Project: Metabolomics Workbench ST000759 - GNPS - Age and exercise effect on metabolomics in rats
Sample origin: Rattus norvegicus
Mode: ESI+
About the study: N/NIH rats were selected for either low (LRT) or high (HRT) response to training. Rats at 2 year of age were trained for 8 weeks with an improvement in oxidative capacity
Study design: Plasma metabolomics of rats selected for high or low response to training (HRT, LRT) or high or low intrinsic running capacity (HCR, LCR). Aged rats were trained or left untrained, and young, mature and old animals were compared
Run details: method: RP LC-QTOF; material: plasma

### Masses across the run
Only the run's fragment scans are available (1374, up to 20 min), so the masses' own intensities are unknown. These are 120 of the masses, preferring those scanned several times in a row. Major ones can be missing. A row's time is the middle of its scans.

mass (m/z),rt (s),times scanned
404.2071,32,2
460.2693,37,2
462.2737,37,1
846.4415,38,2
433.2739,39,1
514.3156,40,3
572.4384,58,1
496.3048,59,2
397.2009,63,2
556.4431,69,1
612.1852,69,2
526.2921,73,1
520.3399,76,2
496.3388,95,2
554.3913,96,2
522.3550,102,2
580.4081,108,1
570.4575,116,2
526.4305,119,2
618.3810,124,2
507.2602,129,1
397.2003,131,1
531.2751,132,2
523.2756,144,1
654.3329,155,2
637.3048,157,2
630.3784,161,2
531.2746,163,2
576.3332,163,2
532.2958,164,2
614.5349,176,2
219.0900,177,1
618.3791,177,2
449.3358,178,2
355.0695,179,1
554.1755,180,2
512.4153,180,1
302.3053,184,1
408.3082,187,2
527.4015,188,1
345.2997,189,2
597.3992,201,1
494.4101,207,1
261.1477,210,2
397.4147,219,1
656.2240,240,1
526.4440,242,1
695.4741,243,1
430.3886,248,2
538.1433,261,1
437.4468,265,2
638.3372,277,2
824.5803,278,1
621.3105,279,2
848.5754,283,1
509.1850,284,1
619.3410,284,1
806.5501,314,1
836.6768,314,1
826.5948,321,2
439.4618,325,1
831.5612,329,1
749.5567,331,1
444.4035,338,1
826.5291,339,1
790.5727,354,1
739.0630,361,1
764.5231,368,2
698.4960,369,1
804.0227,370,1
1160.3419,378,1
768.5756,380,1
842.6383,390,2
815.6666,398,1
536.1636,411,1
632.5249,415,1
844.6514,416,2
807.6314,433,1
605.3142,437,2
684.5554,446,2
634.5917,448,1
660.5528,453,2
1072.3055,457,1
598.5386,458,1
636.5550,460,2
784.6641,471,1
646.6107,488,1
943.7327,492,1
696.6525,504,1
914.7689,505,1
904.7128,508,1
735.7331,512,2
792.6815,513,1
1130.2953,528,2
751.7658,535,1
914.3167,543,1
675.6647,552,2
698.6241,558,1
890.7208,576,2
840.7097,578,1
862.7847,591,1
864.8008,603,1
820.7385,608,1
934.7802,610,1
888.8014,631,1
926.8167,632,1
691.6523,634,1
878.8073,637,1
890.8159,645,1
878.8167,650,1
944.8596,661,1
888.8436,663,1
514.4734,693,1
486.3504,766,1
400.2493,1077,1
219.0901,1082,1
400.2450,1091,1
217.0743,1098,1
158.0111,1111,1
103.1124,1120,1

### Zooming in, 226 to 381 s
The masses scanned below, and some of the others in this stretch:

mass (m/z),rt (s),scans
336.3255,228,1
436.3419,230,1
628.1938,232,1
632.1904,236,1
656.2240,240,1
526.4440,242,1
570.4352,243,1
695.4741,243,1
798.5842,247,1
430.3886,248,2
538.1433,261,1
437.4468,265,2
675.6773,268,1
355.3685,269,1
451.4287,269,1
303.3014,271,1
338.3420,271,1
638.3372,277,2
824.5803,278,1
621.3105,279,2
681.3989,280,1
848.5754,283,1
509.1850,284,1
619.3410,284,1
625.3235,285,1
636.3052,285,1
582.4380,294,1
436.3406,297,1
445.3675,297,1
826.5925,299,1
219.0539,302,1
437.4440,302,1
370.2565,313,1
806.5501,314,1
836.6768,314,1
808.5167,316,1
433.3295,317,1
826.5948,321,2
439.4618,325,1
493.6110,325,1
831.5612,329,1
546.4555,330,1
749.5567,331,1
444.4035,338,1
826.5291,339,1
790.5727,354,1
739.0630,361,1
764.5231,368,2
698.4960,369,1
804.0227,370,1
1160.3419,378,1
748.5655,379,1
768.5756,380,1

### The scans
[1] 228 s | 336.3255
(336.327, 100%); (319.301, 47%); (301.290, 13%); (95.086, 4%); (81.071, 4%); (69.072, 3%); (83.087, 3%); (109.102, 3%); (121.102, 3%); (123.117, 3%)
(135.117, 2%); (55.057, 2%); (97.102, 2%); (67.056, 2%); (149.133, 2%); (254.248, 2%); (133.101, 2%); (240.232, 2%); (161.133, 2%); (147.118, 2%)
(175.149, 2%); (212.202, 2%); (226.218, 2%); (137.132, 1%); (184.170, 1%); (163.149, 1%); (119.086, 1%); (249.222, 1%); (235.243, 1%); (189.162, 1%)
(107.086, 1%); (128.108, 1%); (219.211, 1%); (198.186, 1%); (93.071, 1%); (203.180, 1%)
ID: Ion formula C22H42NO+; adduct and structure open. Estimated probability 0.99.
Fragment ions: 336.327 = C22H42NO+ precursor; 319.301 = C22H39O+ loss of NH3; 301.290 = C22H37+ loss of H2O + NH3; 254.248 = C16H32NO+ loss of C6H10; 149.133 = C11H17+; 135.117 = C10H15+; 123.117 = C9H15+; 121.102 = C9H13+; 109.102 = C8H13+; 97.102 = C7H13+; 95.086 = C7H11+

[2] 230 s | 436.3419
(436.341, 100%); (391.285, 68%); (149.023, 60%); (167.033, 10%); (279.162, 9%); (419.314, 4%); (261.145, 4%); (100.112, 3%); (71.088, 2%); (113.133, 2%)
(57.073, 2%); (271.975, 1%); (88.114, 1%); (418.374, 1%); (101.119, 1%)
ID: Tentative composition C26H46NO4+. This spectrum alone may not be enough to confirm it.

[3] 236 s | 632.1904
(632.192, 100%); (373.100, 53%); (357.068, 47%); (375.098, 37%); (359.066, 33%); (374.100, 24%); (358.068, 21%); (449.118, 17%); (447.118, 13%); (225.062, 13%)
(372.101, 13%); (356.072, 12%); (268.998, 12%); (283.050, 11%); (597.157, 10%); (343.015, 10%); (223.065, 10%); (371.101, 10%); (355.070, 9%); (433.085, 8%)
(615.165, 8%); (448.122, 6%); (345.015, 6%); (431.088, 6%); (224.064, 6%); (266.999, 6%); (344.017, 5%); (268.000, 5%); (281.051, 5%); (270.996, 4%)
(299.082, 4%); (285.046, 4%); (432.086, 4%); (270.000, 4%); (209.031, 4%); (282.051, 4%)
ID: Losses from the precursor: NH3 to 615.165, H2O + NH3 to 597.157.

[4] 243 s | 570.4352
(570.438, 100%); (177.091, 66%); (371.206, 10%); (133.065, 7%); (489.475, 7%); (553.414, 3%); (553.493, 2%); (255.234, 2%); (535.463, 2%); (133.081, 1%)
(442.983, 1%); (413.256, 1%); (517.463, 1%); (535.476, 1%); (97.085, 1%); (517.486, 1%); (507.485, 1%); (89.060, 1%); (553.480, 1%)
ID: Formula candidates: C32H60NO7+ 0.41.

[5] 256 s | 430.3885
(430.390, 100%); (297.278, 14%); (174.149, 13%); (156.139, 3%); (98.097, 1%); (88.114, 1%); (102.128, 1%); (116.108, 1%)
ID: Ion C25H52NO4+, likely [M+H]+ of C25H51NO4; structure open. Estimated probability 0.98. Likely class: Fatty Acyls.
Chance of each structure for C25H51NO4 [M+H]+: CCCCCCCCCCCCCCCC(=O)OC(C)CN(CC(C)O)CC(C)O (in silico): 0.17; other: 0.83
Fragment ions: 430.390 = C25H52NO4+ precursor; 297.278 = C19H37O2+; 174.149 = C9H20NO2+; 156.139 = C9H18NO+; 102.128 = C6H16N+; 98.097 = C6H12N+

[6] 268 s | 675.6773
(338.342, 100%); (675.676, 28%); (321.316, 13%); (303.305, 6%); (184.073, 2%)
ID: Ion formula C44H87N2O2+; adduct and structure open. Estimated probability 0.98. Likely class: Fatty Acyls.
Fragment ions: 675.676 = C44H87N2O2+ precursor; 338.342 = C22H44NO+; 321.316 = C22H41O+; 303.305 = C22H39+

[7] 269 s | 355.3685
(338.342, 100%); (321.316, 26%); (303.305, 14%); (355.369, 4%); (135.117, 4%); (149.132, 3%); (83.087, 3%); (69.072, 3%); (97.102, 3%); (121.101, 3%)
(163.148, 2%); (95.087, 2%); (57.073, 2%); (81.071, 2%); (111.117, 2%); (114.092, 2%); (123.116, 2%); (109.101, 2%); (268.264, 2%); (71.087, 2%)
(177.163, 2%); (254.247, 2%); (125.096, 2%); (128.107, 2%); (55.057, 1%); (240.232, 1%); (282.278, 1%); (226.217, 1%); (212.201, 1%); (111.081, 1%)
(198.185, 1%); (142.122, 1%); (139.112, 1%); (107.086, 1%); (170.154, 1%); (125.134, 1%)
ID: Tentative composition C22H47N2O+. Estimated probability 0.81.
Fragment ions: 355.369 = C22H47N2O+ precursor; 338.342 = C22H44NO+ loss of NH3

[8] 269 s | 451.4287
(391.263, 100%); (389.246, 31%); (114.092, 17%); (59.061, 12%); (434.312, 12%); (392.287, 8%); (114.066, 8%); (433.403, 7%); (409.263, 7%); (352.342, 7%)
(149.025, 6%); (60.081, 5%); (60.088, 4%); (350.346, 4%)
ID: By mass alone: 60.081 C3H10N+, 59.061 C2H7N2+.

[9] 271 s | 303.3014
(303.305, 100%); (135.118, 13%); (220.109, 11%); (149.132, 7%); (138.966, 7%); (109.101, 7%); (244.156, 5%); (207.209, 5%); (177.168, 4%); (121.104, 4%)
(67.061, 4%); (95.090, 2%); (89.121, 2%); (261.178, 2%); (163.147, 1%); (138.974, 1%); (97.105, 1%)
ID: No annotation.

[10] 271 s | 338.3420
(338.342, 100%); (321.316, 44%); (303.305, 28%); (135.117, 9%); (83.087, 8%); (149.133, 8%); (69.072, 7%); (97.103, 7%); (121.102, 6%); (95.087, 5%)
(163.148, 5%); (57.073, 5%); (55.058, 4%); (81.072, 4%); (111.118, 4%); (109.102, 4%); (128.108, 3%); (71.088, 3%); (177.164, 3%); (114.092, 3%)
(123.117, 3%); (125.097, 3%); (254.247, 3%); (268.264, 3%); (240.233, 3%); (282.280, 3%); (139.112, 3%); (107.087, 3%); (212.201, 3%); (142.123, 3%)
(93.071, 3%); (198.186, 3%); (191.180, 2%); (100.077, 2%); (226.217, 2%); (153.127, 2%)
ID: Ion formula C22H44NO+; adduct and structure open. Estimated probability 1.00. Likely class: Fatty Acyls.
Fragment ions: 338.342 = C22H44NO+ precursor; 321.316 = C22H41O+ loss of NH3; 303.305 = C22H39+ loss of H2O + NH3; 282.280 = C18H36NO+ loss of C4H8; 268.264 = C17H34NO+ loss of C5H10; 240.233 = C15H30NO+ loss of C7H14; 226.217 = C14H28NO+; 212.201 = C13H26NO+; 198.186 = C12H24NO+; 177.164 = C13H21+; 163.148 = C12H19+; 153.127 = C10H17O+; 149.133 = C11H17+; 142.123 = C8H16NO+; 139.112 = C9H15O+; 135.117 = C10H15+; 128.108 = C7H14NO+; 125.097 = C8H13O+; 123.117 = C9H15+; 121.102 = C9H13+; 114.092 = C6H12NO+; 111.118 = C8H15+; 109.102 = C8H13+; 107.087 = C8H11+; 100.077 = C5H10NO+

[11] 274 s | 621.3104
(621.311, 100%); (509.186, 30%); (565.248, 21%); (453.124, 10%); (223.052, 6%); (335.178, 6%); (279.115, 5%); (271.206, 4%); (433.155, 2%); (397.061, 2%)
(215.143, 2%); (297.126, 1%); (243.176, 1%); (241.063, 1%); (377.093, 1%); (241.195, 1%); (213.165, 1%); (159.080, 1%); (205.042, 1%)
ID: Ion C33H51O7P2+, likely [M+H]+ of C33H50O7P2; structure open. Estimated probability 0.94. Likely class: Benzene and substituted derivatives.
Fragment ions: 621.311 = C33H51O7P2+ precursor; 565.248 = C29H43O7P2+ loss of C4H8; 509.186 = C25H35O7P2+; 453.124 = C21H27O7P2+; 433.155 = C19H31O7P2+; 397.061 = C17H19O7P2+; 335.178 = C19H28O3P+; 279.115 = C15H20O3P+; 271.206 = C19H27O+; 223.052 = C11H12O3P+; 215.143 = C15H19O+

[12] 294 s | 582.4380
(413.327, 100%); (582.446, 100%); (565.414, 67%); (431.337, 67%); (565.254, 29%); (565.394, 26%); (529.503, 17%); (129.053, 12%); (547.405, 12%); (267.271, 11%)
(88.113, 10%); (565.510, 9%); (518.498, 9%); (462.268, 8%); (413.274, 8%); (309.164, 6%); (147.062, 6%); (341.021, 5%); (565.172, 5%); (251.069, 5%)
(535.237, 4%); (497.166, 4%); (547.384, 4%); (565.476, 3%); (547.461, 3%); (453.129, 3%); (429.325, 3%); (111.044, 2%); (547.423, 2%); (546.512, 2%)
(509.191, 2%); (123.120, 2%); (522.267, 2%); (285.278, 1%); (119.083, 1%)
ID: Losses from the precursor: NH3 to 565.414, H2O + NH3 to 547.405. By mass alone: 88.113 C5H14N+.

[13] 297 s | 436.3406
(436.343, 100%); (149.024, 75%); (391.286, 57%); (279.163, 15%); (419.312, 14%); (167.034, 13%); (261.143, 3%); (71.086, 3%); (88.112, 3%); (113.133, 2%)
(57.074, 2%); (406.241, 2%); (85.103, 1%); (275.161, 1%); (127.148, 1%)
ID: Ion C26H46NO4+, likely [M+NH4]+ of C26H42O4; structure open. Estimated probability 0.94. Likely class: Benzene and substituted derivatives.
Fragment ions: 436.343 = C26H46NO4+ precursor; 391.286 = C24H39O4+ loss of C2H7N; 167.034 = C8H7O4+; 149.024 = C8H5O3+

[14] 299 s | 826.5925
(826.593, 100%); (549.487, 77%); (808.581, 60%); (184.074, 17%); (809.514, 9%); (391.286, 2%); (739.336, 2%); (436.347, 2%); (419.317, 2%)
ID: Ion C46H85NO9P+, likely [M+H]+ of C46H84NO9P; structure open. Estimated probability 0.71.
Fragment ions: 826.593 = C46H85NO9P+ precursor; 549.487 = C35H65O4+; 184.074 = C5H15NO4P+

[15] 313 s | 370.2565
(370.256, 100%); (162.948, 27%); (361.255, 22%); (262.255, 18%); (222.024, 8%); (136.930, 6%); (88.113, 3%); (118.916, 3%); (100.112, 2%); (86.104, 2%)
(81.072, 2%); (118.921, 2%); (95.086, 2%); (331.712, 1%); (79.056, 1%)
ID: By mass alone: 100.112 C6H14N+, 95.086 C7H11+, 88.113 C5H14N+.

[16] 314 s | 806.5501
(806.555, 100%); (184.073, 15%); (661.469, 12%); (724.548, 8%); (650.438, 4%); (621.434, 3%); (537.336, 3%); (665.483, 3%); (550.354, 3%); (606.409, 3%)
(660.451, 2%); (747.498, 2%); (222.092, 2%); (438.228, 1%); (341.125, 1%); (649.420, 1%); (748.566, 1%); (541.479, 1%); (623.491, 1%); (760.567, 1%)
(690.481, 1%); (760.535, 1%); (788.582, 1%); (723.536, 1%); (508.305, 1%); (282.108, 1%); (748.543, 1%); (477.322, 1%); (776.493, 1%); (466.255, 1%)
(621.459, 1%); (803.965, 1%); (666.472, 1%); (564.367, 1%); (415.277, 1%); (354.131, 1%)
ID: Tentative composition C42H81NO11P+. Estimated probability 0.51.
Fragment ions: 806.555 = C42H81NO11P+ precursor; 724.548 = C38H79NO9P+ loss of C4H2O2; 666.472 = C34H69NO9P+; 660.451 = C39H65O6P+•; 650.438 = C33H65NO9P+; 623.491 = C37H67O7+; 564.367 = C28H55NO8P+; 550.354 = C27H53NO8P+; 541.479 = C33H66O3P+; 508.305 = C24H47NO8P+; 466.255 = C21H41NO8P+; 341.125 = C16H21O8+; 222.092 = C15H12NO+; 184.073 = C5H15NO4P+

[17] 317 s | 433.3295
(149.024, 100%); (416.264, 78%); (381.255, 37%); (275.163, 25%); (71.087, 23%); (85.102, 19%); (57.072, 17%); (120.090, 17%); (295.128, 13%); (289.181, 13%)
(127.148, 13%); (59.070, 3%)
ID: By mass alone: 127.148 C9H19+, 85.102 C6H13+.

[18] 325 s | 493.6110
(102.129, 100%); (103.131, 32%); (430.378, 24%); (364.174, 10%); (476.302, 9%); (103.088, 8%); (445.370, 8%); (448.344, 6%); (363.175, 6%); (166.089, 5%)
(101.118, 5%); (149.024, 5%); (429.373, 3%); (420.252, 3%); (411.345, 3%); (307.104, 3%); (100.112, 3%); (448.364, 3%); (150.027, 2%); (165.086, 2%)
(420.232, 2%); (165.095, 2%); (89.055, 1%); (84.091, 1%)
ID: By mass alone: 103.088 C4H11N2O+, 102.129 C6H16N+.

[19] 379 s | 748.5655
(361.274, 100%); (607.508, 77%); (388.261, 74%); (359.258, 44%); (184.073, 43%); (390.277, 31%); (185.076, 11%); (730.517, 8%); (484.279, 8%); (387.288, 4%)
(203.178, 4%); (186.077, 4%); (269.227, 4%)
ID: Tentative composition C44H79NO6P+. Another ion of the same compound would help confirm this. Estimated probability 0.64.
Fragment ions: 390.277 = C20H41NO4P+; 388.261 = C20H39NO4P+; 361.274 = C23H37O3+; 359.258 = C23H35O3+; 184.073 = C5H15NO4P+

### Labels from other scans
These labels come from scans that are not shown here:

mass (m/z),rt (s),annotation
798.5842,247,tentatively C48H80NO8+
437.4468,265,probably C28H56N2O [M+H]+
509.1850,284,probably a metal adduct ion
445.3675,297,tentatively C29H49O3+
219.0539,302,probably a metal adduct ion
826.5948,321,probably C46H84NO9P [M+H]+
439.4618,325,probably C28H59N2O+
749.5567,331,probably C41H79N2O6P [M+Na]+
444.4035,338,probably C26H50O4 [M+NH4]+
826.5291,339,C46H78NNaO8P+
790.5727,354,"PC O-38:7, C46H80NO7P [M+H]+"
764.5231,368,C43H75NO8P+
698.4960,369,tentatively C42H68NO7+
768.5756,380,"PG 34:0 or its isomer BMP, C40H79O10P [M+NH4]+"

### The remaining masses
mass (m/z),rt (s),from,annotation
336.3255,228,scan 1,C22H42NO+
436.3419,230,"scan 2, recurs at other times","tentatively C26H46NO4+ (perhaps background, or a peak's tail)"
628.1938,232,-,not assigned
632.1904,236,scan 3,not assigned
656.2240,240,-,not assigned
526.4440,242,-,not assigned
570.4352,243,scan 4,not assigned
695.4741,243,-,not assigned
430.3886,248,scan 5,probably C25H51NO4 [M+H]+
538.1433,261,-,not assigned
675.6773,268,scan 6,C44H87N2O2+
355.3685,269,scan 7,tentatively C22H47N2O+
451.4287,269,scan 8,not assigned
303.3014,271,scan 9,not assigned
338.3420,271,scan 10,C22H44NO+
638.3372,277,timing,probably [M+NH4]+ of the molecule that gives 621.3105 (C33H50O7P2)
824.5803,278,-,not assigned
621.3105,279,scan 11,probably C33H50O7P2 [M+H]+
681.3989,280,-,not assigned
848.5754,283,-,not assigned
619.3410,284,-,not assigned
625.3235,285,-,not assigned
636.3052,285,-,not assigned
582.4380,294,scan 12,not assigned
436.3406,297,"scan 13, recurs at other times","probably C26H42O4 [M+NH4]+ (perhaps background, or a peak's tail)"
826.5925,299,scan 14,probably C46H84NO9P [M+H]+
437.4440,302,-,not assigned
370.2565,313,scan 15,not assigned
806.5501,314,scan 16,tentatively C42H81NO11P+
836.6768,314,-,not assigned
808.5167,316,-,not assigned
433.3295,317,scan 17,not assigned
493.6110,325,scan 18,not assigned
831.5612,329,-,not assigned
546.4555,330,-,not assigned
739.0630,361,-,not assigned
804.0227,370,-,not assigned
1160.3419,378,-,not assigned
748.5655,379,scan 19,tentatively C44H79NO6P+

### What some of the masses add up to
- At 279 s, 2 masses probably come from one molecule, C33H50O7P2: 621.3105 [M+H]+ and 638.3372 [M+NH4]+.